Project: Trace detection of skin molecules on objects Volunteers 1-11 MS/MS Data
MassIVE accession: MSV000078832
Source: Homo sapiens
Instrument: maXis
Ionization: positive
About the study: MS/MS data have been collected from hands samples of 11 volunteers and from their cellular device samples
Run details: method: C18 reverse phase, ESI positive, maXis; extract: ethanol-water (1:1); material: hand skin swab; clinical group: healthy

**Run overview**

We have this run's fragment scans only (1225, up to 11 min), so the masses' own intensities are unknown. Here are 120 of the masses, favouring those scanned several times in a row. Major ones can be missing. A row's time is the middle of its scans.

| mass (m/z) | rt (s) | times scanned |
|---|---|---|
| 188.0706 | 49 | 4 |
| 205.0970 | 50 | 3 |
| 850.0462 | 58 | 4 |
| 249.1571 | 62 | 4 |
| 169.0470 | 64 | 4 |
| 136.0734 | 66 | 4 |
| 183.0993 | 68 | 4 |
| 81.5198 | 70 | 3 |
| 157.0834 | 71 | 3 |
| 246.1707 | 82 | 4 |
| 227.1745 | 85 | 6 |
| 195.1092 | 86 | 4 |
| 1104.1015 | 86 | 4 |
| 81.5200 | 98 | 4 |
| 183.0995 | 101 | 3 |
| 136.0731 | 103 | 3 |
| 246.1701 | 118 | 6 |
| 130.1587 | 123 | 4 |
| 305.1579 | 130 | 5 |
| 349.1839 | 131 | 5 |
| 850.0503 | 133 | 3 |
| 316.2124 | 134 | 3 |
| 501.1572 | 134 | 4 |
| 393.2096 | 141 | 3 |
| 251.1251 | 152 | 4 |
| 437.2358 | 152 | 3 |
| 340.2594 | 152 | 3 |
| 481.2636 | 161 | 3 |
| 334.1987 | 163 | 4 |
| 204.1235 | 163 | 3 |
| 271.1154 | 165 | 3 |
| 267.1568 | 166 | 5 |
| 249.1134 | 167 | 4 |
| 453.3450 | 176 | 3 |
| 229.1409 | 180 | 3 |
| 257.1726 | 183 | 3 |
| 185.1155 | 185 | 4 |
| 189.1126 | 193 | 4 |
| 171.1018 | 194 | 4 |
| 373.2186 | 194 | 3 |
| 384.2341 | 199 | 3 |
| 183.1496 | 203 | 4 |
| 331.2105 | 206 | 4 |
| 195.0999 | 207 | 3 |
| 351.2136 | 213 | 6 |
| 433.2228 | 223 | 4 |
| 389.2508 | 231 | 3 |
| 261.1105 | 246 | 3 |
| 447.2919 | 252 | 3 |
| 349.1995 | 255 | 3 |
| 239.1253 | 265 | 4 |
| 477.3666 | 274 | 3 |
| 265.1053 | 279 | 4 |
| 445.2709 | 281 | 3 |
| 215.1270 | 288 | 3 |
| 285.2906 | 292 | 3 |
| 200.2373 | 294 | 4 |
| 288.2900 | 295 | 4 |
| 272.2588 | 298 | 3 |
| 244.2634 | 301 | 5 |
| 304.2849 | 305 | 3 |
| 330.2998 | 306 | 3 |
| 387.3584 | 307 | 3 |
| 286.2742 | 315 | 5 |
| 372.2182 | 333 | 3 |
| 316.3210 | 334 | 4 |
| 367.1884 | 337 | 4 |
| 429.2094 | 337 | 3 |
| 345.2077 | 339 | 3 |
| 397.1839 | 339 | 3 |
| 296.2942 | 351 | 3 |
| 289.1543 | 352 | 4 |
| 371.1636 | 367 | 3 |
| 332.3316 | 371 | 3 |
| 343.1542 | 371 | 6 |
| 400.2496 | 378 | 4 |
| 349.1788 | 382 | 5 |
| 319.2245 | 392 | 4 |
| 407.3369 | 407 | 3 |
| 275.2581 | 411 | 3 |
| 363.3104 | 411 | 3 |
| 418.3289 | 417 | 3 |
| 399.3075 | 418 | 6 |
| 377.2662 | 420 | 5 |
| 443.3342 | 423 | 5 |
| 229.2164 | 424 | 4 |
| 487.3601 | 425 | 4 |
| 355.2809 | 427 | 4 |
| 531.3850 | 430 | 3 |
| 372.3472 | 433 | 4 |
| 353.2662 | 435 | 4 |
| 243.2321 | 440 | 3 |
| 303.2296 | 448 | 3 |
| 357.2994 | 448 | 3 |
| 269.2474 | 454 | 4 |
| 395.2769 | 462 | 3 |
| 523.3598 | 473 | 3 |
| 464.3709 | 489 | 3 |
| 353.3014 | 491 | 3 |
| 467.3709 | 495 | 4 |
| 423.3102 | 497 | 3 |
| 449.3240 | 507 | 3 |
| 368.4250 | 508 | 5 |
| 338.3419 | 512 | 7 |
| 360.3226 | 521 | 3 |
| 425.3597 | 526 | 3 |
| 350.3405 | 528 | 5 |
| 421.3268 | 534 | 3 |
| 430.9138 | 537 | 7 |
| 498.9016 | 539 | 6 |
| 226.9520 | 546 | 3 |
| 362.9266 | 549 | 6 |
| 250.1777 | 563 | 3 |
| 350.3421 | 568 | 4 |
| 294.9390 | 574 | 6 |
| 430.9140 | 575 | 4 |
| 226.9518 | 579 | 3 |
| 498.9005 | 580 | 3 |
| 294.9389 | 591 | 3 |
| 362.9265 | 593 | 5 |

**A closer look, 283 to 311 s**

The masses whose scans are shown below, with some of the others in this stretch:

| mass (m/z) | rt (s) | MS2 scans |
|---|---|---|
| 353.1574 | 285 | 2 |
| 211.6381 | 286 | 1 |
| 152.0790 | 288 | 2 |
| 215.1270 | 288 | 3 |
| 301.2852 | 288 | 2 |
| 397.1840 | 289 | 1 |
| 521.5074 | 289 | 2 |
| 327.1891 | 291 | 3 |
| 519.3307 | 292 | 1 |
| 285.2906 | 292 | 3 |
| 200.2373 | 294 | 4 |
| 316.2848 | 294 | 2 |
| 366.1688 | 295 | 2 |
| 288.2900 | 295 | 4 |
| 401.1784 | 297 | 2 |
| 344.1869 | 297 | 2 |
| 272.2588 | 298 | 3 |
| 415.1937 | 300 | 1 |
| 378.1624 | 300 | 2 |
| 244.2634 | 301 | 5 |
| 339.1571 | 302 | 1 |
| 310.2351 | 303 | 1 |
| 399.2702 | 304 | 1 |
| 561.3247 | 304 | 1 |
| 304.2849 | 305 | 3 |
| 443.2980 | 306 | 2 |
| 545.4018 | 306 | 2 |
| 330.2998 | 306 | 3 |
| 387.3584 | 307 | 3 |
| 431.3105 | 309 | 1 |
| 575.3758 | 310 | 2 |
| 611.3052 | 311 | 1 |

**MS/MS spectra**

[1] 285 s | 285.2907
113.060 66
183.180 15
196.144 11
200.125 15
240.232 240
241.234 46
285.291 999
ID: Ion C17H37N2O+, likely [M+H]+ of C17H36N2O; structure open. A better scan would help confirm this. (p = 0.73).
Possible structures for C17H36N2O [M+H]+ (probability): N-[3-(Dimethylamino)propyl]dodecanamide, CCCCCCCCCCCC(=O)NCCCN(C)C: 0.08; N-[2-(dimethylamino)ethyl]tridecanamide, CCCCCCCCCCCCC(=O)NCCN(C)C: 0.05; none of these: 0.87
Annotated peaks: m/z 240.232 C15H30NO+; m/z 285.291 C17H37N2O+ (precursor)

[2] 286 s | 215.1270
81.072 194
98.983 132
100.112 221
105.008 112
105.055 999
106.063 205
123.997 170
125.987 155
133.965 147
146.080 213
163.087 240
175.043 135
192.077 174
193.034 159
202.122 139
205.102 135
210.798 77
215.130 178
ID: Low-mass fragments fit 146.080 C6H12NO3+, 105.055 C4H9O3+.

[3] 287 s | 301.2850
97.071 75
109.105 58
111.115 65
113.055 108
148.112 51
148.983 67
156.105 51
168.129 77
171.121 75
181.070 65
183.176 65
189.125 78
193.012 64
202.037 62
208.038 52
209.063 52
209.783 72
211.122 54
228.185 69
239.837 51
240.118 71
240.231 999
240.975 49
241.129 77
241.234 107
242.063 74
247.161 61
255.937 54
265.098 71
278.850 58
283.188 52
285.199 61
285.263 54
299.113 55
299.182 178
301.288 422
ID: Ion C17H37N2O2+, likely [M+H]+ of C17H36N2O2; structure open. A better scan would help confirm this. (p = 0.82).
Possible structures (probability): lauramidopropyl dimethylamine oxide, CCCCCCCCCCCC(=O)NCCC[N+](C)(C)[O-] as [M+H]+: 0.24; N-[3-(2-hydroxyethylamino)propyl]dodecanamide, CCCCCCCCCCCC(=O)NCCCNCCO as [M+H]+: 0.05; 3-(dodecanoylamino)propyl-hydroxy-dimethylazanium, CCCCCCCCCCCC(=O)NCCC[N+](C)(C)O as [M]+: 0.05; N-[2-(2-hydroxyethylamino)ethyl]tridecanamide, CCCCCCCCCCCCC(=O)NCCNCCO as [M+H]+: 0.04; N-[3-(2-aminoethoxy)propyl]dodecanamide, CCCCCCCCCCCC(=O)NCCCOCCN as [M+H]+: 0.04; none of these: 0.58
Annotated peaks: m/z 148.112 C10H14N+; m/z 240.231 C15H30NO+; m/z 301.288 C17H37N2O2+ (precursor)

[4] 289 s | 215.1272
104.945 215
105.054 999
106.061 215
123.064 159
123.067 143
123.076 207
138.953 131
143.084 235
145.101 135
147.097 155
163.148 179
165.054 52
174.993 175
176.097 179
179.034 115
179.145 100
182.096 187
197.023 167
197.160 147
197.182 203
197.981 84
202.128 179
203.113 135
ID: Low-mass fragments fit 105.054 C4H9O3+.

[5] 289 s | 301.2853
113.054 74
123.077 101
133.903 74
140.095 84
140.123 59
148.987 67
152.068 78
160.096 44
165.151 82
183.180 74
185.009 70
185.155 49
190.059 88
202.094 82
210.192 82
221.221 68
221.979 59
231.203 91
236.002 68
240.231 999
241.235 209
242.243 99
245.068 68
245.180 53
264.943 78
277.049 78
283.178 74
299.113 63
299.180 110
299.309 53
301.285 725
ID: Ion C17H37N2O2+, likely [M+H]+ of C17H36N2O2; structure open. A better scan would help confirm this. (p = 0.77).
Possible structures (probability): lauramidopropyl dimethylamine oxide, CCCCCCCCCCCC(=O)NCCC[N+](C)(C)[O-] as [M+H]+: 0.24; N-[3-(2-hydroxyethylamino)propyl]dodecanamide, CCCCCCCCCCCC(=O)NCCCNCCO as [M+H]+: 0.05; 3-(dodecanoylamino)propyl-hydroxy-dimethylazanium, CCCCCCCCCCCC(=O)NCCC[N+](C)(C)O as [M]+: 0.05; N-[2-(2-hydroxyethylamino)ethyl]tridecanamide, CCCCCCCCCCCCC(=O)NCCNCCO as [M+H]+: 0.04; N-[3-(2-aminoethoxy)propyl]dodecanamide, CCCCCCCCCCCC(=O)NCCCOCCN as [M+H]+: 0.04; none of these: 0.58
Annotated peaks: m/z 240.231 C15H30NO+; m/z 301.285 C17H37N2O2+ (precursor)

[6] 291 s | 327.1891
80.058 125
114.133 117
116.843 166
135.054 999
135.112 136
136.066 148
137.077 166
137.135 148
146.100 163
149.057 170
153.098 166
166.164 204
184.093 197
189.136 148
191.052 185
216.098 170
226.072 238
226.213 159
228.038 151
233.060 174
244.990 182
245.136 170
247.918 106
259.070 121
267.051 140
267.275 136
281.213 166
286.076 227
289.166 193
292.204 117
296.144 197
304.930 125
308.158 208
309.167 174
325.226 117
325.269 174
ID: Mass differences fit CH5N to 296.144. Low-mass fragments fit 135.112 C5H15N2O2+.

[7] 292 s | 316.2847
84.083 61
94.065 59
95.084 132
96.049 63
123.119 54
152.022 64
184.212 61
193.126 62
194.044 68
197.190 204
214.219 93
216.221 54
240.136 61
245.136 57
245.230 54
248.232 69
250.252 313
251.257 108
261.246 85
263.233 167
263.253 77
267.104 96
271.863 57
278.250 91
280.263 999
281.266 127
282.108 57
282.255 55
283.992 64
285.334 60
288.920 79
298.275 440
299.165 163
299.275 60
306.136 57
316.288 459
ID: Composition C18H38NO3+; not identified further. A better scan would help confirm this. (p = 0.95).
Possible structures for C18H34O3 [M+NH4]+ (probability): FA 18:1+1O, CCCCCCCCC1OC1CCCCCCCC(=O)O: 0.19; none of these: 0.81
Annotated peaks: m/z 94.065 C6H8N+; m/z 95.084 C7H11+; m/z 197.190 C13H25O+; m/z 250.252 C17H32N+; m/z 280.263 C18H34NO+; m/z 298.275 C18H36NO2+; m/z 316.288 C18H38NO3+ (precursor)

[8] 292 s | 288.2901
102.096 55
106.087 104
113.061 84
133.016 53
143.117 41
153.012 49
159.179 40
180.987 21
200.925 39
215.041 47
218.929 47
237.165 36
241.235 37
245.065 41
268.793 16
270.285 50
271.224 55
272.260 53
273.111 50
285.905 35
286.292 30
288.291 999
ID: Composition C17H38NO2+; not identified further. A better scan would help confirm this.

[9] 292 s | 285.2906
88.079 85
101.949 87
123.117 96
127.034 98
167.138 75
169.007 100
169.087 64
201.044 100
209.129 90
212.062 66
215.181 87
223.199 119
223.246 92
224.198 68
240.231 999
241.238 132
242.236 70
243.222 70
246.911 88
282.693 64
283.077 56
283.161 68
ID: Ion C17H37N2O+, likely [M+H]+ of C17H36N2O; structure open. A better scan would help confirm this. (p = 0.82).
Possible structures for C17H36N2O [M+H]+ (probability): N-[3-(Dimethylamino)propyl]dodecanamide, CCCCCCCCCCCC(=O)NCCCN(C)C: 0.14; N-[2-(dimethylamino)ethyl]tridecanamide, CCCCCCCCCCCCC(=O)NCCN(C)C: 0.05; N-[3-(ethylamino)propyl]dodecanamide, CCCCCCCCCCCC(=O)NCCCNCC: 0.03; none of these: 0.78
Annotated peaks: m/z 123.117 C9H15+; m/z 240.231 C15H30NO+

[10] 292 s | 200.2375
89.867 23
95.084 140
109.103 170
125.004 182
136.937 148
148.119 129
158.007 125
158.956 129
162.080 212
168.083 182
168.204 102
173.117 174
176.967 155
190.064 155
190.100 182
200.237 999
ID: Tentative composition C13H30N+. A better scan would help confirm this. Much of the strong signal is not assigned to this ion.

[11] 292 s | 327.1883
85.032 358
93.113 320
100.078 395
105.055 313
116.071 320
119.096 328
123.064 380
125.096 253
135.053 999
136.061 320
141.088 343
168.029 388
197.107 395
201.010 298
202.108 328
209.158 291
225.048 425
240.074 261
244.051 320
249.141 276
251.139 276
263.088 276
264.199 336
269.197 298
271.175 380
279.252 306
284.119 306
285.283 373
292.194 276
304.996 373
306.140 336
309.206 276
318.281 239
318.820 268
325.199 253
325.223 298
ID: Low-mass fragments fit 116.071 C5H10NO2+, 105.055 C4H9O3+.

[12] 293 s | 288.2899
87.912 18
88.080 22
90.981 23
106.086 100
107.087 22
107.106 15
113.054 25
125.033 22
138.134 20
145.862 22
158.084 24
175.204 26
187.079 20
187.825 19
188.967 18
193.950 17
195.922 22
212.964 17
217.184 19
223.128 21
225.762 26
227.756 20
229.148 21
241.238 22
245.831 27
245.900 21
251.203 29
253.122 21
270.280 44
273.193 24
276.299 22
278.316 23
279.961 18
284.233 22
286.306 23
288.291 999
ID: Tentative composition C17H38NO2+. A better scan would help confirm this.

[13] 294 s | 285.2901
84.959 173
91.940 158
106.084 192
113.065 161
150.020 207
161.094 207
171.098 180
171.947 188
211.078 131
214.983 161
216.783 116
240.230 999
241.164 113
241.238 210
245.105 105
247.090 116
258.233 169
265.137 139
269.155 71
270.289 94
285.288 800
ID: Composition C17H37N2O+; not identified further. A better scan would help confirm this.

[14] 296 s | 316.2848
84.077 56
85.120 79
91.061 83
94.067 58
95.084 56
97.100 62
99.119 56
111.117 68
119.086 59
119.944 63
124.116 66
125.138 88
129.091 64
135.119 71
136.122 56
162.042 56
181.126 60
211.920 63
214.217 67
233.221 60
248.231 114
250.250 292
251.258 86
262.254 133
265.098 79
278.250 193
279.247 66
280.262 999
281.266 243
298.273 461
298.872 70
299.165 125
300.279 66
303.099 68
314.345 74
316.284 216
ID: Composition C18H38NO3+; not identified further. A better scan would help confirm this. (p = 0.92).
Possible structures for C18H34O3 [M+NH4]+ (probability): FA 18:1+1O, CCCCCCCCC1OC1CCCCCCCC(=O)O: 0.19; none of these: 0.81
Annotated peaks: m/z 97.100 C7H13+; m/z 111.117 C8H15+; m/z 119.086 C9H11+; m/z 129.091 C7H13O2+; m/z 214.217 C13H28NO+; m/z 262.254 C18H32N+; m/z 280.262 C18H34NO+; m/z 298.273 C18H36NO2+; m/z 316.284 C18H38NO3+ (precursor)

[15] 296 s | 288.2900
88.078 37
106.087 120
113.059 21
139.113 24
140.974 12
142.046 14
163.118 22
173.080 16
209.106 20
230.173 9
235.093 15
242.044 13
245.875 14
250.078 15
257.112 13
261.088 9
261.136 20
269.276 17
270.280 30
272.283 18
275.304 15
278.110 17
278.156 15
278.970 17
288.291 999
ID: Tentative composition C17H38NO2+. A better scan would help confirm this.

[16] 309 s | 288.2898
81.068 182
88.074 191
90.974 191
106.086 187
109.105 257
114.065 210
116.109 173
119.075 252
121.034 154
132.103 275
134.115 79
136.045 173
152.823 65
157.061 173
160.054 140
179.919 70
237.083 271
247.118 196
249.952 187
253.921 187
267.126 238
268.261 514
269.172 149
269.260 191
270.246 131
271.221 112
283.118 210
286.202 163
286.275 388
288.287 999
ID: Low-mass fragments fit 132.103 C6H14NO2+, 106.086 C4H12NO2+.

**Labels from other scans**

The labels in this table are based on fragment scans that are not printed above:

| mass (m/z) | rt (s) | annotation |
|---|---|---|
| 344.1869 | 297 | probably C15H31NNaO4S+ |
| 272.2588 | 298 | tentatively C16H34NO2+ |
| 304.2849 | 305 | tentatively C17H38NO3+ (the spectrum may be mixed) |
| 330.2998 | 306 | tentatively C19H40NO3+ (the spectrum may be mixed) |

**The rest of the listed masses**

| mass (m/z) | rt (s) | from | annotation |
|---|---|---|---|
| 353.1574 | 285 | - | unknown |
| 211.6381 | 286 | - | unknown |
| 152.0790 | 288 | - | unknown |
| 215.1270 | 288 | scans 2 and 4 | unknown |
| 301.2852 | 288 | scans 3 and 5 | probably C17H36N2O2 [M+H]+ |
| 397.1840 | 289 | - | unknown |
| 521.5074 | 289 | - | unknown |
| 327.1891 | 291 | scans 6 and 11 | unknown |
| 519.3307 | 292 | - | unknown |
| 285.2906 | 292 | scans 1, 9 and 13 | probably C17H36N2O [M+H]+ |
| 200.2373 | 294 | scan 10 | tentatively C13H30N+ (the spectrum may be mixed) |
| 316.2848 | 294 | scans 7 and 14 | probably C18H38NO3+ |
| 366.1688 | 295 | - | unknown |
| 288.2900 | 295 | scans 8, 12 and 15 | probably C17H38NO2+ |
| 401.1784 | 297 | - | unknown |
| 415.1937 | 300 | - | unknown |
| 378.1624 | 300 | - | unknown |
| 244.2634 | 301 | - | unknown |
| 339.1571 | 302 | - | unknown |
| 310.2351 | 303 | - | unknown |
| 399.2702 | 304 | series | probably a PEG-type polymer or detergent, in a series with steps of C2H4O |
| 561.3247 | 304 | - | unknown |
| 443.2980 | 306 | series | probably a PEG-type polymer or detergent, in a series with steps of C2H4O |
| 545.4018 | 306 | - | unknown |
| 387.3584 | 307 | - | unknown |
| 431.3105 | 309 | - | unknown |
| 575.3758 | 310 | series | probably a PEG-type polymer or detergent, in a series with steps of C2H4O |
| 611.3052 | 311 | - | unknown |